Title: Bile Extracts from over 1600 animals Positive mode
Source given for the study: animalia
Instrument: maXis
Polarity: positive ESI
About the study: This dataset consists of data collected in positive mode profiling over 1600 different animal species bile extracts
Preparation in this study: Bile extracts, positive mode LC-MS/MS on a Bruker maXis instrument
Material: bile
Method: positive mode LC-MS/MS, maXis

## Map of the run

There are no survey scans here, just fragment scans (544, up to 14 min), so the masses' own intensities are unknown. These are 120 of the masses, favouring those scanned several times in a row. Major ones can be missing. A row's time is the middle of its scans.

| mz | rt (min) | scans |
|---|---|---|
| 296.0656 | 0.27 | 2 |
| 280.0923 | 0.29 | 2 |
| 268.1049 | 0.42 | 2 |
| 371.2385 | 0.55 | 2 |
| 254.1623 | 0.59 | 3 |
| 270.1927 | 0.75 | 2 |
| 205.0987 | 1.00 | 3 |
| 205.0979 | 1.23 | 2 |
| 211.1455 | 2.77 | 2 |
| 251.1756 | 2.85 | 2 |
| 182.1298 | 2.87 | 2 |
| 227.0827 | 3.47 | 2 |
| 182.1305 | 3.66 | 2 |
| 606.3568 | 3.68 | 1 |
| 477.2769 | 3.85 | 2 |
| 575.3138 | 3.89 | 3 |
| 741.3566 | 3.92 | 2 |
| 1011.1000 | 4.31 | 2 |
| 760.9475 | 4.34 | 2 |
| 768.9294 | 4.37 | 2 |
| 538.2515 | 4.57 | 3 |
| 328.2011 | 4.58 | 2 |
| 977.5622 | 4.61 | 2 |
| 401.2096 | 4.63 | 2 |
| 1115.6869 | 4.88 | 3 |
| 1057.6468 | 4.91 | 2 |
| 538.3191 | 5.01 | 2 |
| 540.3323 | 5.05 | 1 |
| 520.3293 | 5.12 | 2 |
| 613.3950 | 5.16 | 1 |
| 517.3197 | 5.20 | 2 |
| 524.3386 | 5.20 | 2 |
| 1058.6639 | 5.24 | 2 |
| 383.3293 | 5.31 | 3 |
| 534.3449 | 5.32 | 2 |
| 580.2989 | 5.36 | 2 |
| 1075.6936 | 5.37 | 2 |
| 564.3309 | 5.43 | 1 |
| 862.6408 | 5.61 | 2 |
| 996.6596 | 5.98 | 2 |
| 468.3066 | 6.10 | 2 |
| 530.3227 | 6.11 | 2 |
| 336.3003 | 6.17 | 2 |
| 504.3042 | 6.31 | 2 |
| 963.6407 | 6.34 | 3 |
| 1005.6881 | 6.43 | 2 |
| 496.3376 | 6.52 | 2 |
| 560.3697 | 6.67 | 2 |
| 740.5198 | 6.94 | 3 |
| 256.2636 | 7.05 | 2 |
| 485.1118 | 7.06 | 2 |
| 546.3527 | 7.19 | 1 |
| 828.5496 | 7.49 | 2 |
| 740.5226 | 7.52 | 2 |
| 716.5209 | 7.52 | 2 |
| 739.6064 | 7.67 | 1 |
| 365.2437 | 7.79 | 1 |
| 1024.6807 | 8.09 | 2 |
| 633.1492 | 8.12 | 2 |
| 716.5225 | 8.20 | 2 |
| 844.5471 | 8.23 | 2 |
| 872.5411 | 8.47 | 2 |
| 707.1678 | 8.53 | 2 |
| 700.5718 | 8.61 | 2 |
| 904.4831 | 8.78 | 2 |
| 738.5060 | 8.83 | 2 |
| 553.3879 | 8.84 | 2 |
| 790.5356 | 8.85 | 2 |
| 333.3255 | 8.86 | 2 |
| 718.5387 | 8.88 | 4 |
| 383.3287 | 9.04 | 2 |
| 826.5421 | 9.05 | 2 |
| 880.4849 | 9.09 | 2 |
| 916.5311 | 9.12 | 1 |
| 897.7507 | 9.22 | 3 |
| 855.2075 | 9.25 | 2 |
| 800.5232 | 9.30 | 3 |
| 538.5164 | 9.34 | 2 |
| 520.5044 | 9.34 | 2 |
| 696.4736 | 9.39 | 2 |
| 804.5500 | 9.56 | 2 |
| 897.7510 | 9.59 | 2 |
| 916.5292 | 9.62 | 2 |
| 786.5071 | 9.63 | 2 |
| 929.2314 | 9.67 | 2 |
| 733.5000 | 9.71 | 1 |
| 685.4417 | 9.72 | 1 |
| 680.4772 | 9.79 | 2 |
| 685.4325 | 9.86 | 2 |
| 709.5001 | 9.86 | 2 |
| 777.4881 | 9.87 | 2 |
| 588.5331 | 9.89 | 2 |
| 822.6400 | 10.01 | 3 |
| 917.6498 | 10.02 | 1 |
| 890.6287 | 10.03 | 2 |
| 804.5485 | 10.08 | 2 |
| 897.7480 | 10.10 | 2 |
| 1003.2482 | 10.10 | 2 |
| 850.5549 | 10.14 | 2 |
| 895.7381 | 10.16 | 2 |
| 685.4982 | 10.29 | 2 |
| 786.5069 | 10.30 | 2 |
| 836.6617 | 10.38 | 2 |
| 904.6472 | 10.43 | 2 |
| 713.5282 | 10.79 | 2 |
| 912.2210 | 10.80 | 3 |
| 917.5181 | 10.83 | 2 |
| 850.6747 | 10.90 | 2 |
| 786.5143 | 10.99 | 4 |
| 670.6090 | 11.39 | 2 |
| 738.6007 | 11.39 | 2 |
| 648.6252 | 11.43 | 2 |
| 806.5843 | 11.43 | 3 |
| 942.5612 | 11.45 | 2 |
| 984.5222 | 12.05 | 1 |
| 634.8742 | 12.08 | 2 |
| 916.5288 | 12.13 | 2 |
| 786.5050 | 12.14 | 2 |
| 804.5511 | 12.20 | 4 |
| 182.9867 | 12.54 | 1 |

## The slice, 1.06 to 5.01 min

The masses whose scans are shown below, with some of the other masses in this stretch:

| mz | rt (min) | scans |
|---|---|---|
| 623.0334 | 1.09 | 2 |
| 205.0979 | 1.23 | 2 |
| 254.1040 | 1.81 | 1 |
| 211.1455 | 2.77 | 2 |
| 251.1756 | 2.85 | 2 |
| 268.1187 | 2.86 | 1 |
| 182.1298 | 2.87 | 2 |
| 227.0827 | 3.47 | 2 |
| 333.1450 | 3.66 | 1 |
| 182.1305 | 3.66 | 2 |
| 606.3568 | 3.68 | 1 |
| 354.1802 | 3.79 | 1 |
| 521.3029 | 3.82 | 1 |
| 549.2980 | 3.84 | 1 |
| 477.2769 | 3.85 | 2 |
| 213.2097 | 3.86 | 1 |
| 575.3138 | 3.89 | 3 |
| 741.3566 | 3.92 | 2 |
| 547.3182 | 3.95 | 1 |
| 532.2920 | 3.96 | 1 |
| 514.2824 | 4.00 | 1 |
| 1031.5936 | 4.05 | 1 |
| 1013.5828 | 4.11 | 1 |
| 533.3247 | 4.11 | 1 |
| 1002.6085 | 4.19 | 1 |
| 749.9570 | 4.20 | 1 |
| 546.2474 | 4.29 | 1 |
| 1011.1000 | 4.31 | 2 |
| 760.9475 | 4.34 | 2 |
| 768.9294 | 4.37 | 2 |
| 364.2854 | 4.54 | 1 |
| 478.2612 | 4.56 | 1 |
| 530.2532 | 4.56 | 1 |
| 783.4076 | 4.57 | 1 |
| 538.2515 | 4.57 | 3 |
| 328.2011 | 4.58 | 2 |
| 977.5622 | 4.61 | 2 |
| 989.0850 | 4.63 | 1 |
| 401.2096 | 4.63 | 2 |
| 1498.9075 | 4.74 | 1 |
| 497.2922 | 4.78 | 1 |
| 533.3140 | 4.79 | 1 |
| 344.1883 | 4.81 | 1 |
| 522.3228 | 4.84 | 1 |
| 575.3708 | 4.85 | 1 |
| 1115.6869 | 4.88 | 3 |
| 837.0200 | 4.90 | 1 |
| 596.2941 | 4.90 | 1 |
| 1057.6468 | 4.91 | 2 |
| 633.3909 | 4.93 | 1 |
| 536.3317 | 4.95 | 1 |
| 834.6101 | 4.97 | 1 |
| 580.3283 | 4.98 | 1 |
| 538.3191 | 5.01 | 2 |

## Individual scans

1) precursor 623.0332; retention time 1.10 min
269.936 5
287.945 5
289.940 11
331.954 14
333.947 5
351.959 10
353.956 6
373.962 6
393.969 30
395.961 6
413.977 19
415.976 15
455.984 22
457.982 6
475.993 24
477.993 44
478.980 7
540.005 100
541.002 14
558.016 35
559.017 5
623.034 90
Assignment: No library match. Formula candidates: C21H19O22+, score 0.21.

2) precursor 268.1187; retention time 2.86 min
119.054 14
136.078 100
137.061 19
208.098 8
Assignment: Ion formula C13H18NO5+; adduct and structure open. Some main peaks are unassigned, so the spectrum may be mixed.

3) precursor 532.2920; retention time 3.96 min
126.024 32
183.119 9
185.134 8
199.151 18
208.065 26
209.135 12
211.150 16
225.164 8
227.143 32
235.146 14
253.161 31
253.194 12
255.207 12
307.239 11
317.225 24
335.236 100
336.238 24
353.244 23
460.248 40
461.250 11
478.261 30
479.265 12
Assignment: Ion C26H46NO8S+, likely [M+H]+ of C26H45NO8S; structure open. (p = 0.98).
Annotated peaks: 185.134 C14H17+ | 199.151 C12H23S+ | 208.065 C7H14NO4S+ | 225.164 C17H21+ | 227.143 C16H19O+ | 235.146 C18H19+ | 253.194 C19H25+ | 307.239 C23H31+ | 317.225 C24H29+ | 335.236 C24H31O+ | 353.244 C24H33O2+ | 460.248 C26H38NO4S+ | 478.261 C26H40NO5S+ loss of 3 H2O
Possible structures for C26H45NO8S [M+H]+ (probability): 0.04 CC(CCC(=O)NCCS(=O)(=O)O)C1CCC2(O)C3C(O)CC4CC(O)CC(O)C4(C)C3CCC12C | 0.03 CC(CCC(=O)NCCS(=O)(=O)O)C1CCC2C3C(O)C(O)C4CC(O)CCC4(C)C3CC(O)C12C (in silico) | 0.03 CC(CCC(=O)NCCS(=O)(=O)O)C1CCC2C3C(O)CC4CC(O)CC(O)C4(C)C3CC(O)C12C (in silico) | 0.90 other

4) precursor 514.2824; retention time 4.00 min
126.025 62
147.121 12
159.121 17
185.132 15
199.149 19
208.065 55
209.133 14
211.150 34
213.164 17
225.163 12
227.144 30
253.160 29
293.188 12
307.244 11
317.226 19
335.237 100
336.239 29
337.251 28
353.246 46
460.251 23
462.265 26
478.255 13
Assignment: Appears at about the same time as scan 3, and the two masses fit one molecule, C26H45NO8S, as [M+H]+ there and [M+H-H2O]+ here. The ion is then C26H44NO7S+.
Annotated peaks: 147.121 C8H19S+ | 159.121 C9H19S+ | 185.132 C14H17+ | 199.149 C15H19+ | 208.065 C7H14NO4S+ | 209.133 C16H17+ | 213.164 C16H21+ | 225.163 C17H21+ | 227.144 C16H19O+ | 317.226 C24H29+ | 337.251 C24H33O+ | 353.246 C24H33O2+ | 460.251 C26H38NO4S+ loss of 3 H2O
Possible structures for C26H43NO7S [M+H]+ (probability): 0.49 7-oxo-taurodeoxycholate, CC(CCC(=O)NCCS(=O)(=O)O)C1CCC2C3C(=O)CC4CC(O)CCC4(C)C3CC(O)C12C | 0.03 CC(CCC(=O)NCCS(=O)(=O)O)C1CCC23C4C(CC(O)C12C)C1(C)CCC(O)CC1CC43O | 0.48 other

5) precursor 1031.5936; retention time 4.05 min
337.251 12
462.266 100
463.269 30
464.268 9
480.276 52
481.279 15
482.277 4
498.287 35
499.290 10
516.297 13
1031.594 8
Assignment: Ion formula C52H91N2O14S2+; adduct and structure open. (p = 1.00) Likely class: Steroids and steroid derivatives.

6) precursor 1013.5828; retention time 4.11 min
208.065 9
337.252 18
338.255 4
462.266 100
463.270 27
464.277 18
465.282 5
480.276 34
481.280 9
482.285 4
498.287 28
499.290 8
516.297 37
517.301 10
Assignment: Best ion formula, uncertain: C52H89N2O13S2+. This ion alone may not settle the call. (p = 0.52).
Annotated peaks: 208.065 C7H14NO4S+ | 464.277 C29H38NO4+

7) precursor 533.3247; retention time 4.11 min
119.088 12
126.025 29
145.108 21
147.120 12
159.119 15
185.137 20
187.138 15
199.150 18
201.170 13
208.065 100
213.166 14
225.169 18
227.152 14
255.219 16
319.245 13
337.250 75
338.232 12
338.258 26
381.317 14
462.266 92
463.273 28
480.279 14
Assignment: Ion C26H49N2O7S+, likely [M+NH4]+ of C26H45NO7S; structure open. (p = 0.98). Likely class: Steroids and steroid derivatives.
Annotated peaks: 119.088 C6H15S+ | 147.120 C8H19S+ | 185.137 C11H21S+ | 201.170 C12H25S+ | 208.065 C7H14NO4S+ | 225.169 C14H25S+ | 338.232 C19H32NO4+ loss of C7H17NO3S | 381.317 C24H45OS+ loss of C2H4N2O6 | 462.266 C26H40NO4S+ | 463.273 C23H43O7S+ loss of C3H6N2 | 480.279 C26H42NO5S+ loss of 2 H2O + NH3
Possible structures for C26H45NO7S [M+NH4]+ (probability): 0.10 CC(CCC(=O)NCCS(=O)(=O)O)C1C(O)CC2C3C(O)CC4CC(O)CCC4(C)C3CCC21C | 0.08 CC(CCC(=O)NCCS(=O)(=O)O)C1CCC2C3(O)CCC4CC(O)CCC4(C)C3CC(O)C12C | 0.07 CC(CCC(=O)NCCS(=O)(=O)O)C1CCC2(O)C3C(O)CC4CC(O)CCC4(C)C3CCC12C | 0.06 Taurocholic acid, CC(CCC(=O)NCCS(=O)(=O)O)C1CCC2C3C(O)CC4CC(O)CCC4(C)C3CC(O)C12C | 0.69 other

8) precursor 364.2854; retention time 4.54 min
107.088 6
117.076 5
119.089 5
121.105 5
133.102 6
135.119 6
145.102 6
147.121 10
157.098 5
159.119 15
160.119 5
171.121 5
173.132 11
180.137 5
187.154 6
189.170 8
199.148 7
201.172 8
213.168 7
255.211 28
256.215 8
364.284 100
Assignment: Best ion formula, uncertain: C22H38NO3+.

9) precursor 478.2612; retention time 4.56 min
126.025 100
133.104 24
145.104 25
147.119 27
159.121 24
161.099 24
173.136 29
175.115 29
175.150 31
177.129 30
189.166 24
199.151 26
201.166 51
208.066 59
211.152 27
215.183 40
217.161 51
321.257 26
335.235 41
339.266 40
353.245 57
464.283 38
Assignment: Ion formula C26H40NO5S+; adduct and structure open. (p = 0.97). Likely class: Steroids and steroid derivatives.
Annotated peaks: 133.104 C7H17S+ | 145.104 C8H17S+ | 147.119 C8H19S+ | 159.121 C9H19S+ | 161.099 C8H17OS+ | 173.136 C10H21S+ | 175.115 C9H19OS+ | 175.150 C13H19+ | 177.129 C12H17O+ | 208.066 C7H14NO4S+ | 211.152 C13H23S+ | 215.183 C13H27S+ | 321.257 C24H33+ loss of C2H7NO5S | 335.235 C24H31O+ | 339.266 C24H35O+ loss of C2H5NO4S | 353.245 C24H33O2+ loss of C2H7NO3S

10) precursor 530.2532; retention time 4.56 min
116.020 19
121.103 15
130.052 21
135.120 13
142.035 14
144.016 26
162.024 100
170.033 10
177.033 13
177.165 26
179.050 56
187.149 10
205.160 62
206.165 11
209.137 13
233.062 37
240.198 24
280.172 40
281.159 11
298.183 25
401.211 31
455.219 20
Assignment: Best ion formula, uncertain: C24H40N3O8S+. (p = 0.56). Likely class: Carboxylic acids and derivatives.
Annotated peaks: 142.035 C2H8NO6+ | 162.024 C5H8NO3S+ | 177.165 C13H21+ | 187.149 C14H19+ | 240.198 C14H26NO2+ | 401.211 C19H33N2O5S+ loss of C5H7NO3 | 455.219 C22H35N2O6S+ loss of C2H5NO2

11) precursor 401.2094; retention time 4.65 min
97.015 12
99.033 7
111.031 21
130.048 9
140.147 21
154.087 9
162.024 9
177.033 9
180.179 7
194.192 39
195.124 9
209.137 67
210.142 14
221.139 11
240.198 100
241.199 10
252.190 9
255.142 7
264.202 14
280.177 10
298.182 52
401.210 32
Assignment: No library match. Formula candidates: C19H33N2O5S+, score 0.35.

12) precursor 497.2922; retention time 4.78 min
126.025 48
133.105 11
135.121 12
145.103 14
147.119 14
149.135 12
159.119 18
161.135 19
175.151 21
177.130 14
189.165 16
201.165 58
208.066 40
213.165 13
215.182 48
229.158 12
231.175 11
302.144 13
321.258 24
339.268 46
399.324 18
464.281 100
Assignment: Ion C27H45O6S+, likely [M+H-2H2O]+ of C27H48O8S; structure open. (p = 0.78). Likely class: Steroids and steroid derivatives. This scan alone may not settle the call.
Annotated peaks: 133.105 C7H17S+ | 145.103 C11H13+ | 149.135 C11H17+ | 159.119 C12H15+ | 175.151 C10H23S+ | 189.165 C14H21+ | 201.165 C15H21+ | 213.165 C16H21+ | 229.158 C16H21O+ | 231.175 C16H23O+ | 339.268 C24H35O+ | 399.324 C27H43O2+ loss of H2O4S
Possible structures for C27H48O8S [M+H-2H2O]+ (probability): 0.04 CC(COS(=O)(=O)O)C(O)CCC(C)C1CCC2C3C(O)CC4CC(O)CCC4(C)C3CC(O)C12C | 0.04 CC(CO)C(CCC(C)C1CCC2C3C(O)CC4CC(O)CCC4(C)C3CC(O)C12C)OS(=O)(=O)O (in silico) | 0.03 5b-Cyprinol sulfate, CC(CCCC(CO)COS(=O)(=O)O)C1CCC2C3C(O)CC4CC(O)CCC4(C)C3CC(O)C12C | 0.89 other

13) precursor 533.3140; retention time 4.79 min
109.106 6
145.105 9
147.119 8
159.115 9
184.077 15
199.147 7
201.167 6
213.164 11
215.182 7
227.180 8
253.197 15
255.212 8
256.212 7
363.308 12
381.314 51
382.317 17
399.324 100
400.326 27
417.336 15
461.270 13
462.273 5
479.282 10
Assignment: Ion formula C27H49O8S+; adduct and structure open. Some main peaks are unassigned, so the spectrum may be mixed.

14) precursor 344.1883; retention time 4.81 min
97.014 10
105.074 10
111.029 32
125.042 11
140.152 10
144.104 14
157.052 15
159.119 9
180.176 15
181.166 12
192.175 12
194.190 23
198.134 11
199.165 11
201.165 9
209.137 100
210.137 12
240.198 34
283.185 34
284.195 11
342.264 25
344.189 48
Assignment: Best ion formula, uncertain: C17H30NO4S+. This scan alone may not settle the call. (p = 0.82).
Annotated peaks: 105.074 C5H13S+ | 125.042 C7H9S+ | 144.104 C7H14NO2+ | 157.052 C7H9O4+ loss of C10H21NS | 159.119 C9H19S+ loss of C8H11NO4 | 180.176 C12H22N+ loss of C5H8O4S | 192.175 C13H22N+ loss of C4H8O4S | 194.190 C13H24N+ loss of C4H6O4S | 198.134 C11H20NS+ loss of C6H10O4 | 201.165 C15H21+ | 209.137 C13H21S+ loss of C4H9NO4 | 240.198 C14H26NO2+ loss of C3H4O2S | 344.189 C17H30NO4S+ precursor

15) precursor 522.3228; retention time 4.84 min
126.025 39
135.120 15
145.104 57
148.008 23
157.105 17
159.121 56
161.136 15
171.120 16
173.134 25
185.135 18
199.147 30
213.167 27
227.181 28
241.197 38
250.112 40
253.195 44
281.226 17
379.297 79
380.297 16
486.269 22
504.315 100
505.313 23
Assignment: Level 3: related to the [M+H-2H2O]+ ion of Anhydroscymnol, CC(CCC1OCC1CO)C1CCC2C3C(O)CC4CC(O)CCC4(C)C3CC(O)C12C, with +C2H5NO2S (+107.0041 Da). Ion formula C29H48NO5S+. The scaffold is a hypothesis.
Annotated peaks: 145.104 C8H17S+ | 157.105 C9H17S+ | 159.121 C9H19S+ | 161.136 C9H21S+ | 171.120 C10H19S+ | 173.134 C13H17+ | 199.147 C15H19+ | 213.167 C13H25S+ | 253.195 C19H25+ | 281.226 C21H29+ | 379.297 C27H39O+ | 504.315 C29H46NO4S+ loss of H2O

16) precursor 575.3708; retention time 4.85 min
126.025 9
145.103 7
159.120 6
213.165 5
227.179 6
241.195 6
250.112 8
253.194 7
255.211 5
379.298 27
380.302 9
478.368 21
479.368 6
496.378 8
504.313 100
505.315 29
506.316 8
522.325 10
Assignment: Ion C29H55N2O7S+, likely [M+NH4]+ of C29H51NO7S; structure open. (p = 0.97). Likely class: Steroids and steroid derivatives.
Annotated peaks: 145.103 C11H13+ | 159.120 C9H19S+ | 213.165 C16H21+ | 227.179 C17H23+ | 241.195 C18H25+ | 250.112 C10H20NO4S+ | 255.211 C19H27+ | 504.313 C29H46NO4S+ | 522.325 C29H48NO5S+ loss of 2 H2O + NH3
Possible structures for C29H51NO7S [M+NH4]+ (probability): 0.47 CC(CCCC(C)C1CCC2C3C(O)CC4CC(O)CCC4(C)C3CC(O)C12C)C(=O)NCCS(=O)(=O)O | 0.53 other

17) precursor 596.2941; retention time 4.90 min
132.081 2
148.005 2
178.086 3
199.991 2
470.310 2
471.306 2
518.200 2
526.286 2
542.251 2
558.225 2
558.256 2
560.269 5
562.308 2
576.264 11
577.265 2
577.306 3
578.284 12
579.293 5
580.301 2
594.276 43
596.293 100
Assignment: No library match. Formula candidates: C30H43N3NaO8+, score 0.10. Losses from the precursor: H2O to 578.284.

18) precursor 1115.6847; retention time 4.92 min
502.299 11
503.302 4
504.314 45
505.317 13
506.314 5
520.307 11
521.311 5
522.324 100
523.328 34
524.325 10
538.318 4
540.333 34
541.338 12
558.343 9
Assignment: Comes out with scan 16, and the two masses fit one molecule, C29H51NO7S, as [M+NH4]+ there and [2M+H]+ here. That would make the ion C58H103N2O14S2+.

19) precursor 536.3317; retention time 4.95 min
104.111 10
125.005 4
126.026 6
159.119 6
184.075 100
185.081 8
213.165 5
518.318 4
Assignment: Likely the lipid PC 18:1 (C26H50NO8P, [M+H]+). (p = 0.82).
Annotated peaks: 159.119 C12H15+ | 213.165 C16H21+

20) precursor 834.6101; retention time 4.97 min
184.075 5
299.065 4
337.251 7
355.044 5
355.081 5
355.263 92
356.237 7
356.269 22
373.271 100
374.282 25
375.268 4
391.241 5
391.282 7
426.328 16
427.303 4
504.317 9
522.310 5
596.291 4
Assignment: Ion formula C48H84NO10+; adduct and structure open. (p = 0.95).
Annotated peaks: 184.075 C12H10NO+ | 337.251 C24H33O+ | 355.081 C19H15O7+ | 355.263 C24H35O2+ | 356.237 C26H30N+ | 373.271 C24H37O3+ | 375.268 C27H35O+ | 391.241 C30H31+ | 391.282 C24H39O4+ | 504.317 C25H46NO9+ | 522.310 C28H44NO8+

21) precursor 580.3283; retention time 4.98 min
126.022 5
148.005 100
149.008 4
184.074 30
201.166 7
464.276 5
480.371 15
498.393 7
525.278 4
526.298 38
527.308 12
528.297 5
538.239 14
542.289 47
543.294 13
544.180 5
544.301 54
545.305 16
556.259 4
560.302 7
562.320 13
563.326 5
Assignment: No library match. No formula scored well. Losses from the precursor: H2O to 562.320, 3 H2O to 526.298.

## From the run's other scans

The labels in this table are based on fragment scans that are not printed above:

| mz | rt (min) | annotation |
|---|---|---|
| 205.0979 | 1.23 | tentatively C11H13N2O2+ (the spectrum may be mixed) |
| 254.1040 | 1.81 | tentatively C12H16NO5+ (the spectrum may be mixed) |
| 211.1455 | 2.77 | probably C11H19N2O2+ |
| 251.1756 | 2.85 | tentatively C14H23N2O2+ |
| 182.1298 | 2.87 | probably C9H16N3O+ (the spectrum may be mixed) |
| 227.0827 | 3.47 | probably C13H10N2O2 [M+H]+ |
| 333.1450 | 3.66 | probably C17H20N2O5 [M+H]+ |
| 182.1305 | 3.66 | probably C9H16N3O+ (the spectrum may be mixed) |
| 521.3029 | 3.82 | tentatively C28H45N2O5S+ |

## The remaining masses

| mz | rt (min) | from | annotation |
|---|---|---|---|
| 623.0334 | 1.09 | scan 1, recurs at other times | not assigned (perhaps background, or a peak's tail) |
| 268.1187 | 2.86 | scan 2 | probably C13H18NO5+ (the spectrum may be mixed) |
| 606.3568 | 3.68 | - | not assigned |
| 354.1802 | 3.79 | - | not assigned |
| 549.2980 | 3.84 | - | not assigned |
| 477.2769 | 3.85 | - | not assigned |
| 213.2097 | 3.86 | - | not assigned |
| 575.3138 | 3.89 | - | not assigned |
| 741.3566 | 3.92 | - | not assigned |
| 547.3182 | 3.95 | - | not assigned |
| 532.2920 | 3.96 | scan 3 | probably C26H45NO8S [M+H]+ |
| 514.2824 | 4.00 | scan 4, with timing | probably [M+H-H2O]+ of the molecule that gives 532.2920 (C26H45NO8S) |
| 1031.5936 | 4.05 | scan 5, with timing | probably [2M+H]+ of the molecule that gives 533.3247 (C26H45NO7S) |
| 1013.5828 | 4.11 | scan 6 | tentatively C52H89N2O13S2+ |
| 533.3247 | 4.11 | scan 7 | probably C26H45NO7S [M+NH4]+ |
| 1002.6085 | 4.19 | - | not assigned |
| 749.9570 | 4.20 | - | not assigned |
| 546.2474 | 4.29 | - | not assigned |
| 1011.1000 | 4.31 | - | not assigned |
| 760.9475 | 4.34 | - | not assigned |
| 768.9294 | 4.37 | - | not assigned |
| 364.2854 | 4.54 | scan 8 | tentatively C22H38NO3+ |
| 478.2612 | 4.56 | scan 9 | C26H40NO5S+ |
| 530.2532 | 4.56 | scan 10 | tentatively C24H40N3O8S+ |
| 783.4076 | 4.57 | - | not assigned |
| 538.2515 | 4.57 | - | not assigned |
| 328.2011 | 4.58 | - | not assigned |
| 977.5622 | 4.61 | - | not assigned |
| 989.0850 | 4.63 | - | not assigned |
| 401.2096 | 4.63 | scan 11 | not assigned |
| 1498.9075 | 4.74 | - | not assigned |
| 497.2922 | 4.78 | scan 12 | probably C27H48O8S [M+H-2H2O]+ |
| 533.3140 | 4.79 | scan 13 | probably C27H49O8S+ (the spectrum may be mixed) |
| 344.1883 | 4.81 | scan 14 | tentatively C17H30NO4S+ |
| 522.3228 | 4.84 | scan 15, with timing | probably [M+H-2H2O]+ of the molecule that gives 575.3708 (C29H51NO7S) |
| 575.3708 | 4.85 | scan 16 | probably C29H51NO7S [M+NH4]+ |
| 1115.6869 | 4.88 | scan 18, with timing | probably [2M+H]+ of the molecule that gives 575.3708 (C29H51NO7S) |
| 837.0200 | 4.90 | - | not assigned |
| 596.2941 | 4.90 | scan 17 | not assigned |
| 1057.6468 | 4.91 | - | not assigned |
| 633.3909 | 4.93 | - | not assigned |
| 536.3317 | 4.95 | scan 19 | likely PC 18:1, C26H50NO8P [M+H]+ |
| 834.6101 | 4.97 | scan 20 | C48H84NO10+ |
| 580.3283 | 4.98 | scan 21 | not assigned |
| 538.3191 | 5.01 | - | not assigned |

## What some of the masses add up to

- At 3.96 min, 2 masses probably come from one molecule, C26H45NO8S: 532.2920 [M+H]+ and 514.2824 [M+H-H2O]+.
- At 4.11 min, 2 masses probably come from one molecule, C26H45NO7S: 533.3247 [M+NH4]+ and 1031.5936 [2M+H]+.
- At 4.85 min, 3 masses probably come from one molecule, C29H51NO7S: 575.3708 [M+NH4]+, 522.3228 [M+H-2H2O]+ and 1115.6869 [2M+H]+.